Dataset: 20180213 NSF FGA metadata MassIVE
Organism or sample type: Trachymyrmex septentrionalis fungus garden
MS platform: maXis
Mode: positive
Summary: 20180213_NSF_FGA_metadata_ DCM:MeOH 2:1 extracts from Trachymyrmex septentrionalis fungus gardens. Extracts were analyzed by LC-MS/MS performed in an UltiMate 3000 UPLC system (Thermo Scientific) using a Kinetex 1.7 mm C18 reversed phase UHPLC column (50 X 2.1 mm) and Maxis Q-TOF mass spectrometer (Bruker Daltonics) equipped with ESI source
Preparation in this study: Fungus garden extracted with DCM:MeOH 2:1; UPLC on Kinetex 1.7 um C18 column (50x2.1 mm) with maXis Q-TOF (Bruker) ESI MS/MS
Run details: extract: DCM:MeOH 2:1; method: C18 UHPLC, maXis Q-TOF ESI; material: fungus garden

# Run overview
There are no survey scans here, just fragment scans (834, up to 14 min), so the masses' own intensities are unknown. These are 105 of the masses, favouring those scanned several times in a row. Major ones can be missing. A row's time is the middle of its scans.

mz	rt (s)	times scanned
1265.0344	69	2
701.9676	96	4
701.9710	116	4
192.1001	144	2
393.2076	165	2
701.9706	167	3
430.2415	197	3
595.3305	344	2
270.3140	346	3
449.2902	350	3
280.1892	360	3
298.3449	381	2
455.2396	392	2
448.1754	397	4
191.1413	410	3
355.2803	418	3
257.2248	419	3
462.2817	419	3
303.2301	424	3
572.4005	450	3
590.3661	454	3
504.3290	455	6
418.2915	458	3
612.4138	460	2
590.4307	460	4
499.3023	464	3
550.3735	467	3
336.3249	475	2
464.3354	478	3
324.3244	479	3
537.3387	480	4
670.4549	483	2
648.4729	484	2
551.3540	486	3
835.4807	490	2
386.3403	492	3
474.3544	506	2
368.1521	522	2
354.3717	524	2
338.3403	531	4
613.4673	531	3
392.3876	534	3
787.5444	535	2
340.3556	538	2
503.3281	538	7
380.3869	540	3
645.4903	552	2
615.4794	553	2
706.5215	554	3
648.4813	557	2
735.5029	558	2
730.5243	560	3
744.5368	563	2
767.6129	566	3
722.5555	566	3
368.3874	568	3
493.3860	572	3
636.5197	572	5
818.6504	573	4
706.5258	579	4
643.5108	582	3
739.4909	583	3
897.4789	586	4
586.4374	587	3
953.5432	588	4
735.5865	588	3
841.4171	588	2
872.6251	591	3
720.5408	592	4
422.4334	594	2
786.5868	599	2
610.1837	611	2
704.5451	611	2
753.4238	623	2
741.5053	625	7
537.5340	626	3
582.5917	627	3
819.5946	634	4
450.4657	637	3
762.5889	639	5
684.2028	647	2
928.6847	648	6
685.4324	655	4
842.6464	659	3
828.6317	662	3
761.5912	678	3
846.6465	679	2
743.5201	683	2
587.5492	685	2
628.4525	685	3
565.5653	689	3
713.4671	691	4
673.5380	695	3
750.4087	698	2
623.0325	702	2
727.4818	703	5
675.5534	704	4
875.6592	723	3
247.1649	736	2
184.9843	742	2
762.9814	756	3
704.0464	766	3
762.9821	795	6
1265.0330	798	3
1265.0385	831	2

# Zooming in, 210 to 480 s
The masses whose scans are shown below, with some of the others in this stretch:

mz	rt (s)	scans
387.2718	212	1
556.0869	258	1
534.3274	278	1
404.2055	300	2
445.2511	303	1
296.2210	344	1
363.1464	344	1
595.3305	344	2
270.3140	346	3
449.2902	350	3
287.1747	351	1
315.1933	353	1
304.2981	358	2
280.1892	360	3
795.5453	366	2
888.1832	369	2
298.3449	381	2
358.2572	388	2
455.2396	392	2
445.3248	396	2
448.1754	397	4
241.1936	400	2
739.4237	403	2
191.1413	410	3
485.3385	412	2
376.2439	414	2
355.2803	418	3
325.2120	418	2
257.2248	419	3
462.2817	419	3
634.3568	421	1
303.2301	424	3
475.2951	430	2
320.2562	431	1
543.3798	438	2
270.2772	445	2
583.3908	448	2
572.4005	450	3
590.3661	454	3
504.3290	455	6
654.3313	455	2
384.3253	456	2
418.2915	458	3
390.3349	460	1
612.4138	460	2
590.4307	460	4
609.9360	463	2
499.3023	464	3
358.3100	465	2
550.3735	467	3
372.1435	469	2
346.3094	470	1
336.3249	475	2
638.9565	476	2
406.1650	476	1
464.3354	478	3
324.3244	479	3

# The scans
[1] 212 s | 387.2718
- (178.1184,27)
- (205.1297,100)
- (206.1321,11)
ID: Ion formula C20H36N4NaO2+; adduct and structure open. Estimated probability 0.98.
Peaks:
205.1297 C10H18N2NaO+

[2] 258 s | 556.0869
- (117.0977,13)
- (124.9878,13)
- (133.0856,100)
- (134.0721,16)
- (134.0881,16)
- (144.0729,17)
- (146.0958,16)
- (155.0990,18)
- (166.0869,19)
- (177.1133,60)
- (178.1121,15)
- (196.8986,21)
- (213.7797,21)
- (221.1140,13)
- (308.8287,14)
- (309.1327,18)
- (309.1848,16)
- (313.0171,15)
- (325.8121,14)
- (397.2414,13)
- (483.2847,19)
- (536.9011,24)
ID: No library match. Formula: undetermined. Small ions: 146.0958 C10H12N+.

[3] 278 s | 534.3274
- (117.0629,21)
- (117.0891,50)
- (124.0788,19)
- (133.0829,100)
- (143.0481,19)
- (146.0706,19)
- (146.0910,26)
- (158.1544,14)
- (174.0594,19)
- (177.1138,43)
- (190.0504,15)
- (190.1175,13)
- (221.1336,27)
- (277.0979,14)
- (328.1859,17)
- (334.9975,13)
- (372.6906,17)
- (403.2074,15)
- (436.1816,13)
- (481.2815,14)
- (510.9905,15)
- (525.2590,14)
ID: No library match. Formula: undetermined. Small ions: 158.1544 C9H20NO+, 146.0910 C5H12N3O2+.

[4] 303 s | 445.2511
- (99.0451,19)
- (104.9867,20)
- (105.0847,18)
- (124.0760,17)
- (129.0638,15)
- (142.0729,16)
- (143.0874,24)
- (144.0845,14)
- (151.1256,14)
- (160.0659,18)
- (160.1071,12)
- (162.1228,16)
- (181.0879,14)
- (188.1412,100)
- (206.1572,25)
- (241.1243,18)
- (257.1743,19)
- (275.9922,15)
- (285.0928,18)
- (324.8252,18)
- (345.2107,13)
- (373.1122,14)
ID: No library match. Formula: undetermined. Small ions: 162.1228 C6H16N3O2+, 99.0451 C5H7O2+.

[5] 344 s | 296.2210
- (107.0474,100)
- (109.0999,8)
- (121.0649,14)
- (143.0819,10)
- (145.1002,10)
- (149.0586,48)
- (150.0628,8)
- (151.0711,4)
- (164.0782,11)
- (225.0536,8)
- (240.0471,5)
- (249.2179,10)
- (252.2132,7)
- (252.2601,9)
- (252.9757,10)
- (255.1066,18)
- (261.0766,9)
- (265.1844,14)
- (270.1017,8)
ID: Best ion formula, uncertain: C17H30NO3+. Some main peaks are unassigned, so the spectrum may be mixed.

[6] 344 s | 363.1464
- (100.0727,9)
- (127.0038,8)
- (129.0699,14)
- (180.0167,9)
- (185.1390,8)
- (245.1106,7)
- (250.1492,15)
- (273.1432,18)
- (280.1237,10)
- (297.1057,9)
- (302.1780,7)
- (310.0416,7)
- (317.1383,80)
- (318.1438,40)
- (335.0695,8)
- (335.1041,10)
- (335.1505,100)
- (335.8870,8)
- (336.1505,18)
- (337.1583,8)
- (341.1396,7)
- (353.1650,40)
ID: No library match. Formula: undetermined. Neutral losses: CO to 335.1505. Small ions: 129.0699 C10H9+.

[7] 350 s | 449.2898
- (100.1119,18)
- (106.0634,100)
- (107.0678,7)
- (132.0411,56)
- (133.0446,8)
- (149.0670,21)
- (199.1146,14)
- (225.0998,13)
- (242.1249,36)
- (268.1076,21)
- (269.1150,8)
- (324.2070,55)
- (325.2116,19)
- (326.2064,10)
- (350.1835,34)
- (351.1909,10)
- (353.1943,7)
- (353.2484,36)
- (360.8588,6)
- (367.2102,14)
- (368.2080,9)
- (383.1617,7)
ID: Ion formula C27H37N4O2+; adduct and structure open. Some main peaks are unassigned, so the spectrum may be mixed.

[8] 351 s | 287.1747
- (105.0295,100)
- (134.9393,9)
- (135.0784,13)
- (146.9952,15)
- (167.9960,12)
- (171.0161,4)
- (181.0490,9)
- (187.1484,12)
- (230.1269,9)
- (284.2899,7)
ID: Best ion formula, uncertain: C17H23N2O2+. Some main peaks are unassigned, so the spectrum may be mixed.

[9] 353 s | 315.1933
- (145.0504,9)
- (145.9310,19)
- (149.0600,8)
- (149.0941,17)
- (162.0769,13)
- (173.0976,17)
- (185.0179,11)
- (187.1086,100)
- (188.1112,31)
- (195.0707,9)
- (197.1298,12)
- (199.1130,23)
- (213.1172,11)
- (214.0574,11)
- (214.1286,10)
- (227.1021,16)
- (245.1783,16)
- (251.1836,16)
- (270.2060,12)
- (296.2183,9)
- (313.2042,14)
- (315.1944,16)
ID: Best ion formula, uncertain: C20H27O3+. Some main peaks are unassigned, so the spectrum may be mixed.

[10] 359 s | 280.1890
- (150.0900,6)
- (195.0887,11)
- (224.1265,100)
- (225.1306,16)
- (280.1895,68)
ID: Ion C16H26NO3+, likely [M+H]+ of C16H25NO3; structure open. Estimated probability 0.95.
Peaks:
150.0900 C9H12NO+
224.1265 C12H18NO3+
280.1895 precursor

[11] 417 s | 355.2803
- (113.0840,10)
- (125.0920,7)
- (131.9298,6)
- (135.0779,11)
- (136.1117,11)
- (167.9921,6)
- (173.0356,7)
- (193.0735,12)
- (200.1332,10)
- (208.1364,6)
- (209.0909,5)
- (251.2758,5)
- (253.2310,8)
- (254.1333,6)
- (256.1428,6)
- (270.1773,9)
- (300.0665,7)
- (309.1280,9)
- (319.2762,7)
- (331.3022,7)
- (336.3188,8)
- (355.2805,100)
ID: Best ion formula, uncertain: C21H39O4+. A better scan would help confirm this.

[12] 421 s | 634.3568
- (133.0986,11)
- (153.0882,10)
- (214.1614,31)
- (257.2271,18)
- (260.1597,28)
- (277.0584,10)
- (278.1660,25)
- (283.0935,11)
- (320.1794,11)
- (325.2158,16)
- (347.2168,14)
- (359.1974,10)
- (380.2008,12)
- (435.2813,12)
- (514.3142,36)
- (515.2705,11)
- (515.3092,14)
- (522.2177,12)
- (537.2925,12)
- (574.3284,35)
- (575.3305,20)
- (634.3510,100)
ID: Best ion formula, uncertain: C30H48N7O8+. This spectrum alone may not be enough to confirm it. Estimated probability 0.56.
Peaks:
257.2271 C19H29+
320.1794 C13H26N3O6+
325.2158 C22H29O2+
359.1974 C20H27N2O4+
537.2925 C26H41N4O8+
634.3510 precursor

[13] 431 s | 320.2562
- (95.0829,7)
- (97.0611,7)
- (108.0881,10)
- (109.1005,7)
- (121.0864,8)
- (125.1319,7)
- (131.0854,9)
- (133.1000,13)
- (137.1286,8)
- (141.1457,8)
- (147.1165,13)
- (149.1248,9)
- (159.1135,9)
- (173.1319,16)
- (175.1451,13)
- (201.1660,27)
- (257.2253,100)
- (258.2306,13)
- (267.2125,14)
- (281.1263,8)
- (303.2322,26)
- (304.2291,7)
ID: Ion formula C20H34NO2+; adduct and structure open. Estimated probability 0.97.
Peaks:
109.1005 C8H13+
125.1319 C9H17+
131.0854 C10H11+
133.1000 C10H13+
147.1165 C11H15+
173.1319 C13H17+
257.2253 C19H29+
303.2322 C20H31O2+

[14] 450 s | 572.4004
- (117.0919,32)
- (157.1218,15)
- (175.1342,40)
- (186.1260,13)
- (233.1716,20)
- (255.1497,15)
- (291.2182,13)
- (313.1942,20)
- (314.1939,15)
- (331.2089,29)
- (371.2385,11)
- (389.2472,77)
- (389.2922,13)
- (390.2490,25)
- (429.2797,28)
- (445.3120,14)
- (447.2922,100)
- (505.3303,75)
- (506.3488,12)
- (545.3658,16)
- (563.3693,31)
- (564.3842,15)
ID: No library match. Formula: undetermined. Small ions: 117.0919 C6H13O2+.

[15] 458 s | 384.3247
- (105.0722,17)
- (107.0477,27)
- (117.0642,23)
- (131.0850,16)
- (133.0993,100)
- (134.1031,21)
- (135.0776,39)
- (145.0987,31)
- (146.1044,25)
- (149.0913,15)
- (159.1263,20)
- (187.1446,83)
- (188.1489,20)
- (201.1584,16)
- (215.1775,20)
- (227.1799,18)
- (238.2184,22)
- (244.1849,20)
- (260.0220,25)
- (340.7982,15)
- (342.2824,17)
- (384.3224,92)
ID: Best ion formula, uncertain: C26H42NO+. Some main peaks are unassigned, so the spectrum may be mixed.

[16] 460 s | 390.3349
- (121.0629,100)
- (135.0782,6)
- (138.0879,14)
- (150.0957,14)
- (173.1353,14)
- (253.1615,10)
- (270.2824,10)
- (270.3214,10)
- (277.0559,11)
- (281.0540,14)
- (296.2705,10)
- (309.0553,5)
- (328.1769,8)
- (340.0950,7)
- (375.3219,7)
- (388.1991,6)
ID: Best ion formula, uncertain: C25H44NO2+. Some main peaks are unassigned, so the spectrum may be mixed.

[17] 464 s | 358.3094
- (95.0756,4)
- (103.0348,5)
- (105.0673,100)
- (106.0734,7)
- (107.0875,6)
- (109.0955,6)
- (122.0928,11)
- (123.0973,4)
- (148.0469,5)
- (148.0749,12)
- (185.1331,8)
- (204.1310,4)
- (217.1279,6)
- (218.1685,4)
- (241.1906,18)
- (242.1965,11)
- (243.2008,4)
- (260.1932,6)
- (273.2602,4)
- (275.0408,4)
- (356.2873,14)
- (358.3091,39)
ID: Best ion formula, uncertain: C24H40NO+. Some main peaks are unassigned, so the spectrum may be mixed.

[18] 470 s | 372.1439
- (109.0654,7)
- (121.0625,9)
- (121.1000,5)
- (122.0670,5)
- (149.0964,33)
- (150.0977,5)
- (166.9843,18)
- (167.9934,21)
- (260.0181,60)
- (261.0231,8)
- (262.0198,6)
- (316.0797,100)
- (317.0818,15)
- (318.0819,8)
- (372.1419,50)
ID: Ion C21H26NOS2+, likely [M+H]+ of C21H25NOS2; structure open. Estimated probability 0.95.
Peaks:
109.0654 C7H9O+
121.1000 C9H13+
149.0964 C10H13O+
167.9934 C7H6NS2+
260.0181 C13H10NOS2+
316.0797 C17H18NOS2+
372.1419 precursor
Structure candidates for C21H25NOS2 [M+H]+, most likely first:
0.10 CC(C)(C)c1cc(Sc2nc3ccccc3s2)cc(C(C)(C)C)c1O (in silico)
0.06 CC(C)(C)c1cc(Sc2nc3ccccc3s2)c(O)c(C(C)(C)C)c1 (in silico)
0.84 something else

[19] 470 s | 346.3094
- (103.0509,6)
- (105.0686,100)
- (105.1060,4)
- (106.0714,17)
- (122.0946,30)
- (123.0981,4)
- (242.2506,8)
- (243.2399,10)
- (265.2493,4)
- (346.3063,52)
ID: Best ion formula, uncertain: C21H41NNaO+. This ion alone may not settle the call. Estimated probability 0.54.
Peaks:
105.0686 C8H9+
122.0946 C6H13NNa+
346.3063 precursor

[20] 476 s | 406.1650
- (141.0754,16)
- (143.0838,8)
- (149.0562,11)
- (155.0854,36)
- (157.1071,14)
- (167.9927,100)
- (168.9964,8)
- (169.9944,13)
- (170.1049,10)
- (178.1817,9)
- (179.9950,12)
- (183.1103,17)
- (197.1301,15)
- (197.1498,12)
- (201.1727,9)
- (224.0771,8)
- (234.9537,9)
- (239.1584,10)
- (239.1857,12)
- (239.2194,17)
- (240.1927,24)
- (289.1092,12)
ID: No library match. Formula: undetermined. Small ions: 155.0854 C12H11+, 141.0754 C5H9N4O+.

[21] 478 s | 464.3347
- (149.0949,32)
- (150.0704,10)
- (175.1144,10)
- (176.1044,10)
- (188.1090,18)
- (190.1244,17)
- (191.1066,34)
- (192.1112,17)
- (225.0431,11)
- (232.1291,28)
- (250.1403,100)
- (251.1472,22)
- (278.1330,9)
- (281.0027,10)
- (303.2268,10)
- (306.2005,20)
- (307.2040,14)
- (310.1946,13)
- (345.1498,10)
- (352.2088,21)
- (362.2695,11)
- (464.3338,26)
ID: Best ion formula, uncertain: C27H46NO5+. A better scan would help confirm this. Some main peaks are unassigned, so the spectrum may be mixed.

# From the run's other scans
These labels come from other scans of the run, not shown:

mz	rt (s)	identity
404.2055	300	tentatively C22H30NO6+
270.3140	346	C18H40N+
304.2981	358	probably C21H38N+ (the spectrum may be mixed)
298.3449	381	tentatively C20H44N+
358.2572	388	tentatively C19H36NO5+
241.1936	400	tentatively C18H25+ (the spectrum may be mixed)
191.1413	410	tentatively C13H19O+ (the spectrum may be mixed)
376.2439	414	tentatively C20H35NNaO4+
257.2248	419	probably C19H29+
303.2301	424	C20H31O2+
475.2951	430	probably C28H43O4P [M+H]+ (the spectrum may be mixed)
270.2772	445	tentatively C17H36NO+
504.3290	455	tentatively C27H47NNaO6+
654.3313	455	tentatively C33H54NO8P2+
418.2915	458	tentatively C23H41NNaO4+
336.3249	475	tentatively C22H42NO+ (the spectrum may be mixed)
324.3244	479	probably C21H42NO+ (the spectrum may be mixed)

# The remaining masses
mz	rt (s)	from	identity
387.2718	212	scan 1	C20H36N4NaO2+
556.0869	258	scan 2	no label
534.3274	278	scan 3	no label
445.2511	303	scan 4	no label
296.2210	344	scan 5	tentatively C17H30NO3+ (the spectrum may be mixed)
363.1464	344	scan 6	no label
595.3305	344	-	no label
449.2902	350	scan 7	probably C27H37N4O2+ (the spectrum may be mixed)
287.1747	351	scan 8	tentatively C17H23N2O2+ (the spectrum may be mixed)
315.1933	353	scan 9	tentatively C20H27O3+ (the spectrum may be mixed)
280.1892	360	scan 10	probably C16H25NO3 [M+H]+
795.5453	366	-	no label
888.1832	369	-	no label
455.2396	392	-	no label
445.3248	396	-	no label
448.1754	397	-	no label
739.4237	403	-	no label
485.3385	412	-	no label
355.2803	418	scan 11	tentatively C21H39O4+
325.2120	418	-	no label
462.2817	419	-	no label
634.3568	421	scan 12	tentatively C30H48N7O8+
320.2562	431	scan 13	C20H34NO2+
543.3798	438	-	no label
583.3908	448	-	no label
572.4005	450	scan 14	no label
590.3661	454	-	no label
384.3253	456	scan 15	tentatively C26H42NO+ (the spectrum may be mixed)
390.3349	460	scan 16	tentatively C25H44NO2+ (the spectrum may be mixed)
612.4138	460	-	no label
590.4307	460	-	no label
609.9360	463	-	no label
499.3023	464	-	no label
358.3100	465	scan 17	tentatively C24H40NO+ (the spectrum may be mixed)
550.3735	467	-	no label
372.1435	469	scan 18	probably C21H25NOS2 [M+H]+
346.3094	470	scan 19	tentatively C21H41NNaO+
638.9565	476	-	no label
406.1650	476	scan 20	no label
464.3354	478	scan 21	tentatively C27H46NO5+ (the spectrum may be mixed)